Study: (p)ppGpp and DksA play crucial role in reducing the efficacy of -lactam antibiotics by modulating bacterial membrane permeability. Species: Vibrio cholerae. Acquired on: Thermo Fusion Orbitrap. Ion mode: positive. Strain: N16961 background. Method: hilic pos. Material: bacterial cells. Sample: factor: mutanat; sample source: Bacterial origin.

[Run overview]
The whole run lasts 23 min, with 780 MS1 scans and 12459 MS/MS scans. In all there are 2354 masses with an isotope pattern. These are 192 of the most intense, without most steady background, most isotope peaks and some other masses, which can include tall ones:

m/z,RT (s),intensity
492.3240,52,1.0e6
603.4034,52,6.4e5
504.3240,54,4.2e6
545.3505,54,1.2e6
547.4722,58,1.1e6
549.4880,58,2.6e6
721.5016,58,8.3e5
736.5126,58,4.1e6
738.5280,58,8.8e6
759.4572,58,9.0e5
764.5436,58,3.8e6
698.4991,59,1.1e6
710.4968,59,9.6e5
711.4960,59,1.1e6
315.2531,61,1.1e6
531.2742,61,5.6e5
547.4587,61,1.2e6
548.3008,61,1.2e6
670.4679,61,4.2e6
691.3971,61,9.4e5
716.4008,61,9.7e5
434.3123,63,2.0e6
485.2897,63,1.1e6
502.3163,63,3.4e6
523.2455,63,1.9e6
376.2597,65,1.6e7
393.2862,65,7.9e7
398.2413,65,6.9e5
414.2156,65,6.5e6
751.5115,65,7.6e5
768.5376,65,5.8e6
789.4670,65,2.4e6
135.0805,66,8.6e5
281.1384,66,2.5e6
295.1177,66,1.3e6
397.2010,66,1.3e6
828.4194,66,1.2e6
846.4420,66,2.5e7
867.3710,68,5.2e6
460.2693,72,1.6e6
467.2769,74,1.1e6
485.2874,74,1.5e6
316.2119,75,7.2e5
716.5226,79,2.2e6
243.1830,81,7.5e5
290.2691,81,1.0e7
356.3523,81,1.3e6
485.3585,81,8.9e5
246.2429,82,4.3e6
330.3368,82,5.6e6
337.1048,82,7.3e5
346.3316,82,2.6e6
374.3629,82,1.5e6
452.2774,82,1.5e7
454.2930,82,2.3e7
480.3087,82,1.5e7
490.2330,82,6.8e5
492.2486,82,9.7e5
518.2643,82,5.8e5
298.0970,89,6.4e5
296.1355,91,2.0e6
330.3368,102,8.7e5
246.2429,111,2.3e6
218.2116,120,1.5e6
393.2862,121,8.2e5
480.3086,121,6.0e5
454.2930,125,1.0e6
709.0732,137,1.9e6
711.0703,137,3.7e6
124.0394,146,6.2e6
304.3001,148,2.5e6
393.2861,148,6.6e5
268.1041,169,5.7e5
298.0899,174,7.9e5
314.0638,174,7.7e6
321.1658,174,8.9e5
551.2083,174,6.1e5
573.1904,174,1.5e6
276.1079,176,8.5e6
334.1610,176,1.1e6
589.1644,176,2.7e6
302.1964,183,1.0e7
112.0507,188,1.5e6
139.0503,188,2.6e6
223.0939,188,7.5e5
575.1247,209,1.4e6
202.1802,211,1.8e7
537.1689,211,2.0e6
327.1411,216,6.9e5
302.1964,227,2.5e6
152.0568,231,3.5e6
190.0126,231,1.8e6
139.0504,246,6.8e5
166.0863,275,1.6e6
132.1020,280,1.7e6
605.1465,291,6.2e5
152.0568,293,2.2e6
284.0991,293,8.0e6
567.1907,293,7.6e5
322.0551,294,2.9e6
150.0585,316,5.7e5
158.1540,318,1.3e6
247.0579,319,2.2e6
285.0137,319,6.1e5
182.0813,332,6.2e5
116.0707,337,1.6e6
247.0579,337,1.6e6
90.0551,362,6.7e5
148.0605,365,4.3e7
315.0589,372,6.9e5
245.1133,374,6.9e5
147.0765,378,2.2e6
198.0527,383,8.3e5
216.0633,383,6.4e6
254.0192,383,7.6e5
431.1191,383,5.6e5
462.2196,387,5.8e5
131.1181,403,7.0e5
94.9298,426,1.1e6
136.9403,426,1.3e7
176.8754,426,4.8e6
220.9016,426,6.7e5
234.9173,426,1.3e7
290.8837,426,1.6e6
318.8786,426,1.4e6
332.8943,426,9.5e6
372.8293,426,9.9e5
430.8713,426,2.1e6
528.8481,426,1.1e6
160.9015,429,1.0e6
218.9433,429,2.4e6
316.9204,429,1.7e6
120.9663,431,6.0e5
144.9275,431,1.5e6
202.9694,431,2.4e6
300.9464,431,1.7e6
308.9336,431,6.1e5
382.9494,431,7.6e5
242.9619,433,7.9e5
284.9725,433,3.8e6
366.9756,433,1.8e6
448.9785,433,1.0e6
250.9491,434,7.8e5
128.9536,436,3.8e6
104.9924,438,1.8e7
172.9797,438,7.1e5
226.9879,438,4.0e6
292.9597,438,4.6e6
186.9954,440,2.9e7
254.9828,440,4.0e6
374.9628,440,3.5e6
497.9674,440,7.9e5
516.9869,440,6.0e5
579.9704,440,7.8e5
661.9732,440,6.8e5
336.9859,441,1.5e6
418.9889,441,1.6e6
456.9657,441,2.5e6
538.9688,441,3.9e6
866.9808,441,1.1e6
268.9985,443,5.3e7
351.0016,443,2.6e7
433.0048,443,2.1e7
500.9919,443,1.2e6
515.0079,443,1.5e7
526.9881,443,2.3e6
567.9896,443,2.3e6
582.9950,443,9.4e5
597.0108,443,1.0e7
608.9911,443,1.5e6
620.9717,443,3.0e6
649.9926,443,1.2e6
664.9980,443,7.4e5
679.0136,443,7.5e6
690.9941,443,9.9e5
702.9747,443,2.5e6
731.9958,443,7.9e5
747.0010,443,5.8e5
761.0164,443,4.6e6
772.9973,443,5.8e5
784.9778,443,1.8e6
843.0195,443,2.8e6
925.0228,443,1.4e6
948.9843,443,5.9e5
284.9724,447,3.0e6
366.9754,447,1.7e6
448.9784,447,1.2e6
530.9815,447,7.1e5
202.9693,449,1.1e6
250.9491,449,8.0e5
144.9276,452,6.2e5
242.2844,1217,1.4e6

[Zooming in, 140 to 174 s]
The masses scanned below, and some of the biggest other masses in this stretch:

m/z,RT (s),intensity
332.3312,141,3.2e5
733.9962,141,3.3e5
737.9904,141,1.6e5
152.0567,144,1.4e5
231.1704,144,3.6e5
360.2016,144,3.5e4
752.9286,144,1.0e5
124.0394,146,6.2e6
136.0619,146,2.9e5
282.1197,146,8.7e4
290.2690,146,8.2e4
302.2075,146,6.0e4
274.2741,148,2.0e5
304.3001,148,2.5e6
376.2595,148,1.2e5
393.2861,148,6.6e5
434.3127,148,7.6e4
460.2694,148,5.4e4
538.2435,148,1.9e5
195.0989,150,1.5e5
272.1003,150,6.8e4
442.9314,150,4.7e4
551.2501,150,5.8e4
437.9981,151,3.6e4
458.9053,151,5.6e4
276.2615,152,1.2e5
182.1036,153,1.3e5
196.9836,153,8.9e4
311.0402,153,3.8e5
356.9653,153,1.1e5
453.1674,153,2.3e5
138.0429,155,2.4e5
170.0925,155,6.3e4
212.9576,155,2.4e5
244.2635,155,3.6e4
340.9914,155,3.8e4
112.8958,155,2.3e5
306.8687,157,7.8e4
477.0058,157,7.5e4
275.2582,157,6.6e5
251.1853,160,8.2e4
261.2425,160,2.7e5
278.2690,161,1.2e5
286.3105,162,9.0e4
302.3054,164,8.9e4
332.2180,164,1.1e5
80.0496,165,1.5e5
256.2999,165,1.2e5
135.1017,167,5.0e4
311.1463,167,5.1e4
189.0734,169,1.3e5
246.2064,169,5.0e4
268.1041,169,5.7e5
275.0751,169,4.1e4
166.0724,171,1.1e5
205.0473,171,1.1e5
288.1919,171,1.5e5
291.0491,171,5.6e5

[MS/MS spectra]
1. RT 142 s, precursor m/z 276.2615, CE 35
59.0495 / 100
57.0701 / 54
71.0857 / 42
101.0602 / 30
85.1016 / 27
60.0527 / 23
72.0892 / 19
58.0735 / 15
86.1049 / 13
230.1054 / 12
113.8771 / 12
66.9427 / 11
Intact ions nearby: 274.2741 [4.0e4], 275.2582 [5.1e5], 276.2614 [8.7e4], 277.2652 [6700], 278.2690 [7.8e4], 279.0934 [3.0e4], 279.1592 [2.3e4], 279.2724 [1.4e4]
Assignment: Likely formula C16H34O3 ([M+H]+, ion C16H35O3+). What was isolated is the M+1 isotope of that ion.

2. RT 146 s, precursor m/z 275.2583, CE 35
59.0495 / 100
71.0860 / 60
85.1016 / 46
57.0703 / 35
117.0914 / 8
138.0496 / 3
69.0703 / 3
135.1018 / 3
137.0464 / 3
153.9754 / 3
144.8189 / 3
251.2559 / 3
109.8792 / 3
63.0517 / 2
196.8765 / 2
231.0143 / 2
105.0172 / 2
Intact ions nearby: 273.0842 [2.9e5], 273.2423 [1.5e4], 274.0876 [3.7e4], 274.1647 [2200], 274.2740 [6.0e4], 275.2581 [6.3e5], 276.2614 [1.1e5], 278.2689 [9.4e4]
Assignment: Likely formula C16H34O3 ([M+H]+, ion C16H35O3+).
Peak formulas, by exact mass:
57.0703 C4H9+
59.0495 C3H7O+
71.0860 C5H11+
85.1016 C6H13+ loss of C10H22O3
117.0914 C6H13O2+ loss of C10H22O
Chance of each structure for C16H34O3 [M+H]+:
11% 1-(1-decoxypropan-2-yloxy)propan-2-ol, CCCCCCCCCCOCC(C)OCC(C)O
8% CC(C)CCCC(C)CCOCC(C)OCC(C)O (in silico)
81% other

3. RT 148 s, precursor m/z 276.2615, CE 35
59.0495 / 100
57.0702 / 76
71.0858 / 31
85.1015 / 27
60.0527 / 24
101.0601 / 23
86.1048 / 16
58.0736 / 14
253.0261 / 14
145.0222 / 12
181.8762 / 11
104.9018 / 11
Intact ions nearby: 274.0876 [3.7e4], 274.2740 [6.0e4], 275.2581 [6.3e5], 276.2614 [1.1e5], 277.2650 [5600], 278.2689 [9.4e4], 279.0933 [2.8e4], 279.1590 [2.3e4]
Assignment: Likely formula C16H34O3 ([M+H]+, ion C16H35O3+). What was isolated is the M+1 isotope of that ion.

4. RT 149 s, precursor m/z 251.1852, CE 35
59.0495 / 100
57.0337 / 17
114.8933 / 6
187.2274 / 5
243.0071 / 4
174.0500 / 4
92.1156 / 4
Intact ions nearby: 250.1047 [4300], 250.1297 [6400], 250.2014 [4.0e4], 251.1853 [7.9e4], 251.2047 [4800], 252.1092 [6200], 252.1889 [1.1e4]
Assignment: [M+H]+ of C12H26O5; best candidate, uncertain: Tetrapropylene glycol, CC(O)COC(C)COC(C)COC(C)CO. Class: Organooxygen compounds.
Peak formulas, by exact mass:
57.0337 C3H5O+
59.0495 C3H7O+ loss of C9H20O4
Chance of each structure for C12H26O5 [M+H]+:
65% Tetrapropylene glycol, CC(O)COC(C)COC(C)COC(C)CO
5% CC(O)COC(C)COCC(C)OCC(C)O
30% other

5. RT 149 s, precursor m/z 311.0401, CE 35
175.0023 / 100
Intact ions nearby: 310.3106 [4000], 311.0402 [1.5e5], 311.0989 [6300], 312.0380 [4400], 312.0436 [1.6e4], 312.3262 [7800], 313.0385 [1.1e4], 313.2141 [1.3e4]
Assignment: Composition C10H8KN8O2+; not identified further. Another ion of the same compound would help confirm this.
Peak formulas, by exact mass:
175.0023 C5H4KN4O+ loss of C5H4N4O

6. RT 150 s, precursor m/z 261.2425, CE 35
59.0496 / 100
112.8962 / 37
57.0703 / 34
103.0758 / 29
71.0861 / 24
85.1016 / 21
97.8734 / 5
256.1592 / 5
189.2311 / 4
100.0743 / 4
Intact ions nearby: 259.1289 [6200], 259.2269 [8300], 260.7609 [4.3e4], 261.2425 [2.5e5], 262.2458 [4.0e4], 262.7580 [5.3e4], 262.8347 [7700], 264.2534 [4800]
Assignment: Likely formula C15H32O3 ([M+H]+, ion C15H33O3+). Class: Organooxygen compounds.
Peak formulas, by exact mass:
57.0703 C4H9+
59.0496 C3H7O+
71.0861 C5H11+ loss of C10H22O3
85.1016 C6H13+ loss of C9H20O3
103.0758 C5H11O2+ loss of C10H22O
Chance of each structure for C15H32O3 [M+H]+:
45% 1-[2-(2-methoxyethoxy)ethoxy]decane, CCCCCCCCCCOCCOCCOC
55% other

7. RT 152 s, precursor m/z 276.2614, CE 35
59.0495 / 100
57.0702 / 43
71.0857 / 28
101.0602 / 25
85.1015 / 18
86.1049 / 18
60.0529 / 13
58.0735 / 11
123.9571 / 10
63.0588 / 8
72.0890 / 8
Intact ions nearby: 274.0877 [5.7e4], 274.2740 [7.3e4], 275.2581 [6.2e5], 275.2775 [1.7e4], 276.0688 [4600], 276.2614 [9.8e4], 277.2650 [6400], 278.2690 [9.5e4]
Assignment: Likely formula C16H34O3 ([M+H]+, ion C16H35O3+). What was isolated is the M+1 isotope of that ion.

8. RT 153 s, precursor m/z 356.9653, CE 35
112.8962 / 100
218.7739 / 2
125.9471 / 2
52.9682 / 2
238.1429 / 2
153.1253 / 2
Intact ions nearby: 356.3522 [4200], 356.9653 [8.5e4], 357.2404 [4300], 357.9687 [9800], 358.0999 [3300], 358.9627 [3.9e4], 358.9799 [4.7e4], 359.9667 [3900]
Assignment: Likely inorganic or metal-containing ion.

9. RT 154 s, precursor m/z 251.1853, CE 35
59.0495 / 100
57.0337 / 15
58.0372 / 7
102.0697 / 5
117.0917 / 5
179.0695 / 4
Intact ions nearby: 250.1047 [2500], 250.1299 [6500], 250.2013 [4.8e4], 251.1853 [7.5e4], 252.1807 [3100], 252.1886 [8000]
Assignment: Tentatively Tetrapropylene glycol, CC(O)COC(C)COC(C)COC(C)CO or a related isomer (C12H26O5, [M+H]+). Class: Organooxygen compounds.
Peak formulas, by exact mass:
57.0337 C3H5O+
59.0495 C3H7O+ loss of C9H20O4
117.0917 C6H13O2+ loss of C6H14O3
Chance of each structure for C12H26O5 [M+H]+:
38% Tetrapropylene glycol, CC(O)COC(C)COC(C)COC(C)CO
7% CC(O)COCC(C)OC(C)COCC(C)O
6% 1-[2-[2-(2-hydroxypropoxy)propoxy]propoxy]propan-2-ol, CC(O)COCC(C)OCC(C)OCC(C)O
4% 3-[3-[3-(3-hydroxypropoxy)propoxy]propoxy]propan-1-ol, OCCCOCCCOCCCOCCCO
45% other

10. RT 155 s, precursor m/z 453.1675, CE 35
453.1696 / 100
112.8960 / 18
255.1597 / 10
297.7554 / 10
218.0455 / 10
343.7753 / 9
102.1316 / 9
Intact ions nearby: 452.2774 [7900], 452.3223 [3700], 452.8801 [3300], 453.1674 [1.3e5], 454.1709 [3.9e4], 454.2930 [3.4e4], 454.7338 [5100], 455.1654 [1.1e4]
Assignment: Ion formula probably C24H30KO6+. Another ion of the same compound would help confirm this.

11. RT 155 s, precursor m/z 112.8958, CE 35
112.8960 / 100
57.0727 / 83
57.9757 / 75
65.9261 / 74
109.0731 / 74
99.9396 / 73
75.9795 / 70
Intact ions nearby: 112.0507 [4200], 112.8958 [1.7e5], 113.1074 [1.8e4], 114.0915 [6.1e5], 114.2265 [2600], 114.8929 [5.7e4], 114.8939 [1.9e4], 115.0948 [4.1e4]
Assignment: Likely inorganic or metal-containing ion.

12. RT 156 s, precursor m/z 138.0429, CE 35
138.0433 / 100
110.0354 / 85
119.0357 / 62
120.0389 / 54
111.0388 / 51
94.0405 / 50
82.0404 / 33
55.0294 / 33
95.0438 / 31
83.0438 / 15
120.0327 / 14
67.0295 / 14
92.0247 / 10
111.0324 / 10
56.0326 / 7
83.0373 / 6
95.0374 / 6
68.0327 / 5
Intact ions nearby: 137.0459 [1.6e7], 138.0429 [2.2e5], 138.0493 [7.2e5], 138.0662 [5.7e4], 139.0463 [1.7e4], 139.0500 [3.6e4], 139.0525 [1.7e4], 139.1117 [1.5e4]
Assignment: Formula: undetermined. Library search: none. The spectrum may be mixed.

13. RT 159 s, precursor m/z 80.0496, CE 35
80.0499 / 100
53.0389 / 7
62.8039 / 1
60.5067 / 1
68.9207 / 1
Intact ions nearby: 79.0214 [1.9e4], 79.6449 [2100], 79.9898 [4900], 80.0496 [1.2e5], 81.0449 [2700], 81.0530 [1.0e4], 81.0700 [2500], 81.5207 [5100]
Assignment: Composition C5H6N+; not identified further. This scan alone may not settle the call.
Peak formulas, by exact mass:
53.0389 C4H5+ loss of HCN
80.0499 C5H6N+ precursor

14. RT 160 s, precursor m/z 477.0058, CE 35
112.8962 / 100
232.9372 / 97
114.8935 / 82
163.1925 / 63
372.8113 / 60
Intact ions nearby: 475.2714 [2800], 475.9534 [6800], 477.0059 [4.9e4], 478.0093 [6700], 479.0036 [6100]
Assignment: Likely inorganic or metal-containing ion.

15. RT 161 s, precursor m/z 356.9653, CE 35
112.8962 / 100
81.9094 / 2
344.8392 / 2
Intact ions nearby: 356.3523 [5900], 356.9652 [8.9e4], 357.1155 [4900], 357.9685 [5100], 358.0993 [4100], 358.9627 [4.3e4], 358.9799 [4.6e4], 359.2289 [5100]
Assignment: Likely inorganic or metal-containing ion.

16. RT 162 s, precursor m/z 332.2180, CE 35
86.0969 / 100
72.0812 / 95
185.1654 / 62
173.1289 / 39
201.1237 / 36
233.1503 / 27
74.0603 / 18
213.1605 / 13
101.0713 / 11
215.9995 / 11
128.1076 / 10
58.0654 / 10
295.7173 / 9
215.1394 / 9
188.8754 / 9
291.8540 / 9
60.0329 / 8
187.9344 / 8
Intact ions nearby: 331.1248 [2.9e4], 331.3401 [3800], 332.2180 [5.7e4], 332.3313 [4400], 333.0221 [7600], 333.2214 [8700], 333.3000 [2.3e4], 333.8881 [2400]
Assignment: Ion formula probably C15H30N3O5+.
Peak formulas, by exact mass:
58.0654 C3H8N+
72.0812 C4H10N+
74.0603 C3H8NO+
86.0969 C5H12N+
101.0713 C4H9N2O+
128.1076 C7H14NO+
173.1289 C8H17N2O2+ loss of C7H13NO3
185.1654 C10H21N2O+ loss of C5H9NO4
201.1237 C9H17N2O3+ loss of C6H13NO2
213.1605 C11H21N2O2+ loss of C4H9NO3
215.1394 C10H19N2O3+ loss of C5H11NO2
233.1503 C10H21N2O4+ loss of C5H9NO
Chance of each structure for C15H29N3O5 [M+H]+:
14% Thr-Val-Ile, CCC(C)C(NC(=O)C(NC(=O)C(N)C(C)O)C(C)C)C(=O)O
13% Val-Ile-Thr, CCC(C)C(NC(=O)C(N)C(C)C)C(=O)NC(C(=O)O)C(C)O
12% Leu-Val-Thr, CC(C)CC(N)C(=O)NC(C(=O)NC(C(=O)O)C(C)O)C(C)C
9% Ile-Val-Thr, CCC(C)C(N)C(=O)NC(C(=O)NC(C(=O)O)C(C)O)C(C)C
5% Val-Leu-Thr, CC(C)CC(NC(=O)C(N)C(C)C)C(=O)NC(C(=O)O)C(C)O
47% other

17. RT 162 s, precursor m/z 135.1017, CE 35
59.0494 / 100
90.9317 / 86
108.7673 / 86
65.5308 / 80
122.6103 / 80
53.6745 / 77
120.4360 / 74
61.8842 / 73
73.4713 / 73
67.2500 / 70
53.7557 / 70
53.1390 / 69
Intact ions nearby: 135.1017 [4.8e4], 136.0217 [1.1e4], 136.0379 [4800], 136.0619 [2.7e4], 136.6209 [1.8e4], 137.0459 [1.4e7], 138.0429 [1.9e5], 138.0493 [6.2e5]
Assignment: Composition C6H15O3+; not identified further. This scan alone may not settle the call. Some main peaks are unassigned, so the spectrum may be mixed.

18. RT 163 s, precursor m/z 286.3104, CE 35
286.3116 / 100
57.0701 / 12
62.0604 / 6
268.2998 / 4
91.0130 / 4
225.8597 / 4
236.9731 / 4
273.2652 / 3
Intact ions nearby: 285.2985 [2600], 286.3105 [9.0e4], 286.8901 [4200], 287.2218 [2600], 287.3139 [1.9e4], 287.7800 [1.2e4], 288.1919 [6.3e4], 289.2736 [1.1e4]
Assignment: Composition C18H40NO+; not identified further.

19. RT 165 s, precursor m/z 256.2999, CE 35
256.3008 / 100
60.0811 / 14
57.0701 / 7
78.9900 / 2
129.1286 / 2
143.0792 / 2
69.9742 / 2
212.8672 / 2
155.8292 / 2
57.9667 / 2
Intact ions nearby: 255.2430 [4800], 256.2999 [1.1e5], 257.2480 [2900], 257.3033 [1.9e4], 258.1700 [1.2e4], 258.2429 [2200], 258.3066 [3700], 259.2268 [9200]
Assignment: Tentatively Trimethyltetradecylammonium, CCCCCCCCCCCCCC[N+](C)(C)C or a related isomer (C17H38N, [M]+). Class: Organonitrogen compounds.
Peak formulas, by exact mass:
57.0701 C4H9+ loss of C13H29N
60.0811 C3H10N+ loss of C14H28
256.3008 C17H38N+ precursor

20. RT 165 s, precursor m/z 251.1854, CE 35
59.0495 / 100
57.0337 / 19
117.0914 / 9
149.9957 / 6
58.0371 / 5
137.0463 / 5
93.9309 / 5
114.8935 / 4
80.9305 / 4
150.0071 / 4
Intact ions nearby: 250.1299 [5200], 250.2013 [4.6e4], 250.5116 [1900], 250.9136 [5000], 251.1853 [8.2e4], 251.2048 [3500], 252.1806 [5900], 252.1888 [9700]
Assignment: Tentatively Tetrapropylene glycol, CC(O)COC(C)COC(C)COC(C)CO or a related isomer (C12H26O5, [M+H]+). Class: Organooxygen compounds.
Peak formulas, by exact mass:
57.0337 C3H5O+
59.0495 C3H7O+ loss of C9H20O4
117.0914 C6H13O2+ loss of C6H14O3
Chance of each structure for C12H26O5 [M+H]+:
38% Tetrapropylene glycol, CC(O)COC(C)COC(C)COC(C)CO
7% CC(O)COCC(C)OC(C)COCC(C)O
6% 1-[2-[2-(2-hydroxypropoxy)propoxy]propoxy]propan-2-ol, CC(O)COCC(C)OCC(C)OCC(C)O
4% 3-[3-[3-(3-hydroxypropoxy)propoxy]propoxy]propan-1-ol, OCCCOCCCOCCCOCCCO
45% other

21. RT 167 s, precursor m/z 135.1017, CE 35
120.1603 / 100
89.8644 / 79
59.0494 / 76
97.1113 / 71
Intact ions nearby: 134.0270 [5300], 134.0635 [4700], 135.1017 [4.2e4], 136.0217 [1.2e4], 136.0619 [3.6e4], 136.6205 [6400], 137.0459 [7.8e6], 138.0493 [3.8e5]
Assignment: Likely formula C6H14O3 ([M+H]+, ion C6H15O3+). Some main peaks are unassigned, so the spectrum may be mixed.

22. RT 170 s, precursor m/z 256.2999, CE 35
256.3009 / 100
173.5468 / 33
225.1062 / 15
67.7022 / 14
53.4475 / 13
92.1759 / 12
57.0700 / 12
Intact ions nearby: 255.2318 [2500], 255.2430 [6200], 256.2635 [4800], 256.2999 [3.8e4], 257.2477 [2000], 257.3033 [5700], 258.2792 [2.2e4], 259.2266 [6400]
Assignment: Composition C17H38N+; not identified further. This scan alone may not settle the call.

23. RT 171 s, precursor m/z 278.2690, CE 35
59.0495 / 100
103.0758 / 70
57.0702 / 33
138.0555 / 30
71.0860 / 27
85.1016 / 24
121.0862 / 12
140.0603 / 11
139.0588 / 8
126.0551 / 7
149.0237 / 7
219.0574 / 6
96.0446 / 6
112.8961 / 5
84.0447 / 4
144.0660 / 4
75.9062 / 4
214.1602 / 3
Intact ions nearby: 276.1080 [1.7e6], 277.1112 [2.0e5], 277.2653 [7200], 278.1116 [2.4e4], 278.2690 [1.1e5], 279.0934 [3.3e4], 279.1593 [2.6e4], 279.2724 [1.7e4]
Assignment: Tentatively 1-[2-(2-methoxyethoxy)ethoxy]decane, CCCCCCCCCCOCCOCCOC or a related isomer (C15H32O3, [M+NH4]+).
Peak formulas, by exact mass:
57.0702 C4H9+
59.0495 C3H7O+
71.0860 C5H11+
85.1016 C6H13+
103.0758 C5H11O2+
121.0862 C5H13O3+ loss of C10H23N

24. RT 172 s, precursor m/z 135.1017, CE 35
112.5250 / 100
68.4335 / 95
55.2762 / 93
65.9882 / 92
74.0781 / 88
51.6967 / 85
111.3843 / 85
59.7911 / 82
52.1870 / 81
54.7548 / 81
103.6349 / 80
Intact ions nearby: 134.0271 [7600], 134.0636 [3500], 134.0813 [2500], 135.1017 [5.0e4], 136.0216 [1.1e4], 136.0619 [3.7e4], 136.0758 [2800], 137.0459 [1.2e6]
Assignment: Composition C6H15O3+; not identified further. This scan alone may not settle the call. Some main peaks are unassigned, so the spectrum may be mixed.

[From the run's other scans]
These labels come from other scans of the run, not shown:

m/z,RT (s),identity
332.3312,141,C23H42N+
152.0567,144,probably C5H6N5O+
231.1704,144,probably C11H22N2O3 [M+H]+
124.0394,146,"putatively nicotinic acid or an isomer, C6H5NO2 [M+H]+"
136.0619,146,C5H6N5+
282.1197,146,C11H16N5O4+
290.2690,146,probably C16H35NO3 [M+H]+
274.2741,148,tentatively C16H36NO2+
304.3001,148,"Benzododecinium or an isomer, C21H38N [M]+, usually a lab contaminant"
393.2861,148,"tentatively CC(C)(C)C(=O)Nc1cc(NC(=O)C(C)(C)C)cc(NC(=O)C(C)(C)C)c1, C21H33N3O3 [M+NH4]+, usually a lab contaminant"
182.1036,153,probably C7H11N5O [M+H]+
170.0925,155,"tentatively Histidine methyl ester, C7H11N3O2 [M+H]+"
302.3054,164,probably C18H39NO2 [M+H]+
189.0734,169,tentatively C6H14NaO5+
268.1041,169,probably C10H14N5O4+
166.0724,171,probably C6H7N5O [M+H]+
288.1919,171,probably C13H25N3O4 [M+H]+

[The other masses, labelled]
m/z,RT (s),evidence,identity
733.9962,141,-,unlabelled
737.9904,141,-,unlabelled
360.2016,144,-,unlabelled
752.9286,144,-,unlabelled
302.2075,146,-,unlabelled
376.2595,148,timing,"probably [M+H]+ of the molecule that gives 393.2861 (C21H33N3O3), usually a lab contaminant"
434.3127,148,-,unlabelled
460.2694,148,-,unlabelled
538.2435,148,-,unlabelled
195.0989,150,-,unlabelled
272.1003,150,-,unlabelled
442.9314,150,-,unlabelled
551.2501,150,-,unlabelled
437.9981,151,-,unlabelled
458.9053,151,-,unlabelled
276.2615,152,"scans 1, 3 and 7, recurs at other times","perhaps an isotope peak of C16H35O3+ (perhaps background, or a peak's tail)"
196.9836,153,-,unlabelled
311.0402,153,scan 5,probably C10H8KN8O2+
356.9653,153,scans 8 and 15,probably an inorganic or metal-containing ion
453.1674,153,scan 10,tentatively C24H30KO6+
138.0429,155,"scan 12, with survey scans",probably an isotope peak of 137.0459
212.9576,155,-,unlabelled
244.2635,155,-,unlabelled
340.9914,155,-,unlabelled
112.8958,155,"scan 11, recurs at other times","probably an inorganic or metal-containing ion (perhaps background, or a peak's tail)"
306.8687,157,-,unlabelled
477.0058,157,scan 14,probably an inorganic or metal-containing ion
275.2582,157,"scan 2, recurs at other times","probably C16H34O3 [M+H]+ (perhaps background, or a peak's tail)"
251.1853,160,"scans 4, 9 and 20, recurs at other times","tentatively Tetrapropylene glycol, C12H26O5 [M+H]+, usually a lab contaminant (perhaps background, or a peak's tail)"
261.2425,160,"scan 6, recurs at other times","probably C15H32O3 [M+H]+ (perhaps background, or a peak's tail)"
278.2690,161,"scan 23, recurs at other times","tentatively 1-[2-(2-methoxyethoxy)ethoxy]decane or an isomer, C15H32O3 [M+NH4]+, usually a lab contaminant (perhaps background, or a peak's tail)"
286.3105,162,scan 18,probably C18H40NO+
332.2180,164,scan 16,tentatively C15H30N3O5+
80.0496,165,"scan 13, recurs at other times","probably C5H6N+ (perhaps background, or a peak's tail)"
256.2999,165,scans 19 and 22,"tentatively Trimethyltetradecylammonium or an isomer, C17H38N [M]+, usually a lab contaminant"
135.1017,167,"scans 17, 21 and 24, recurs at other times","probably C6H14O3 [M+H]+ (the spectrum may be mixed) (perhaps background, or a peak's tail)"
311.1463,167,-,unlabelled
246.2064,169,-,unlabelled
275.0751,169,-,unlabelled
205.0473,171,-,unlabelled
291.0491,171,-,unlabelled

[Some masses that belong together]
- At 148 s, 2 masses probably come from one molecule, tentatively CC(C)(C)C(=O)Nc1cc(NC(=O)C(C)(C)C)cc(NC(=O)C(C)(C)C)c1 (C21H33N3O3), usually a lab contaminant: 393.2861 [M+NH4]+ and 376.2595 [M+H]+.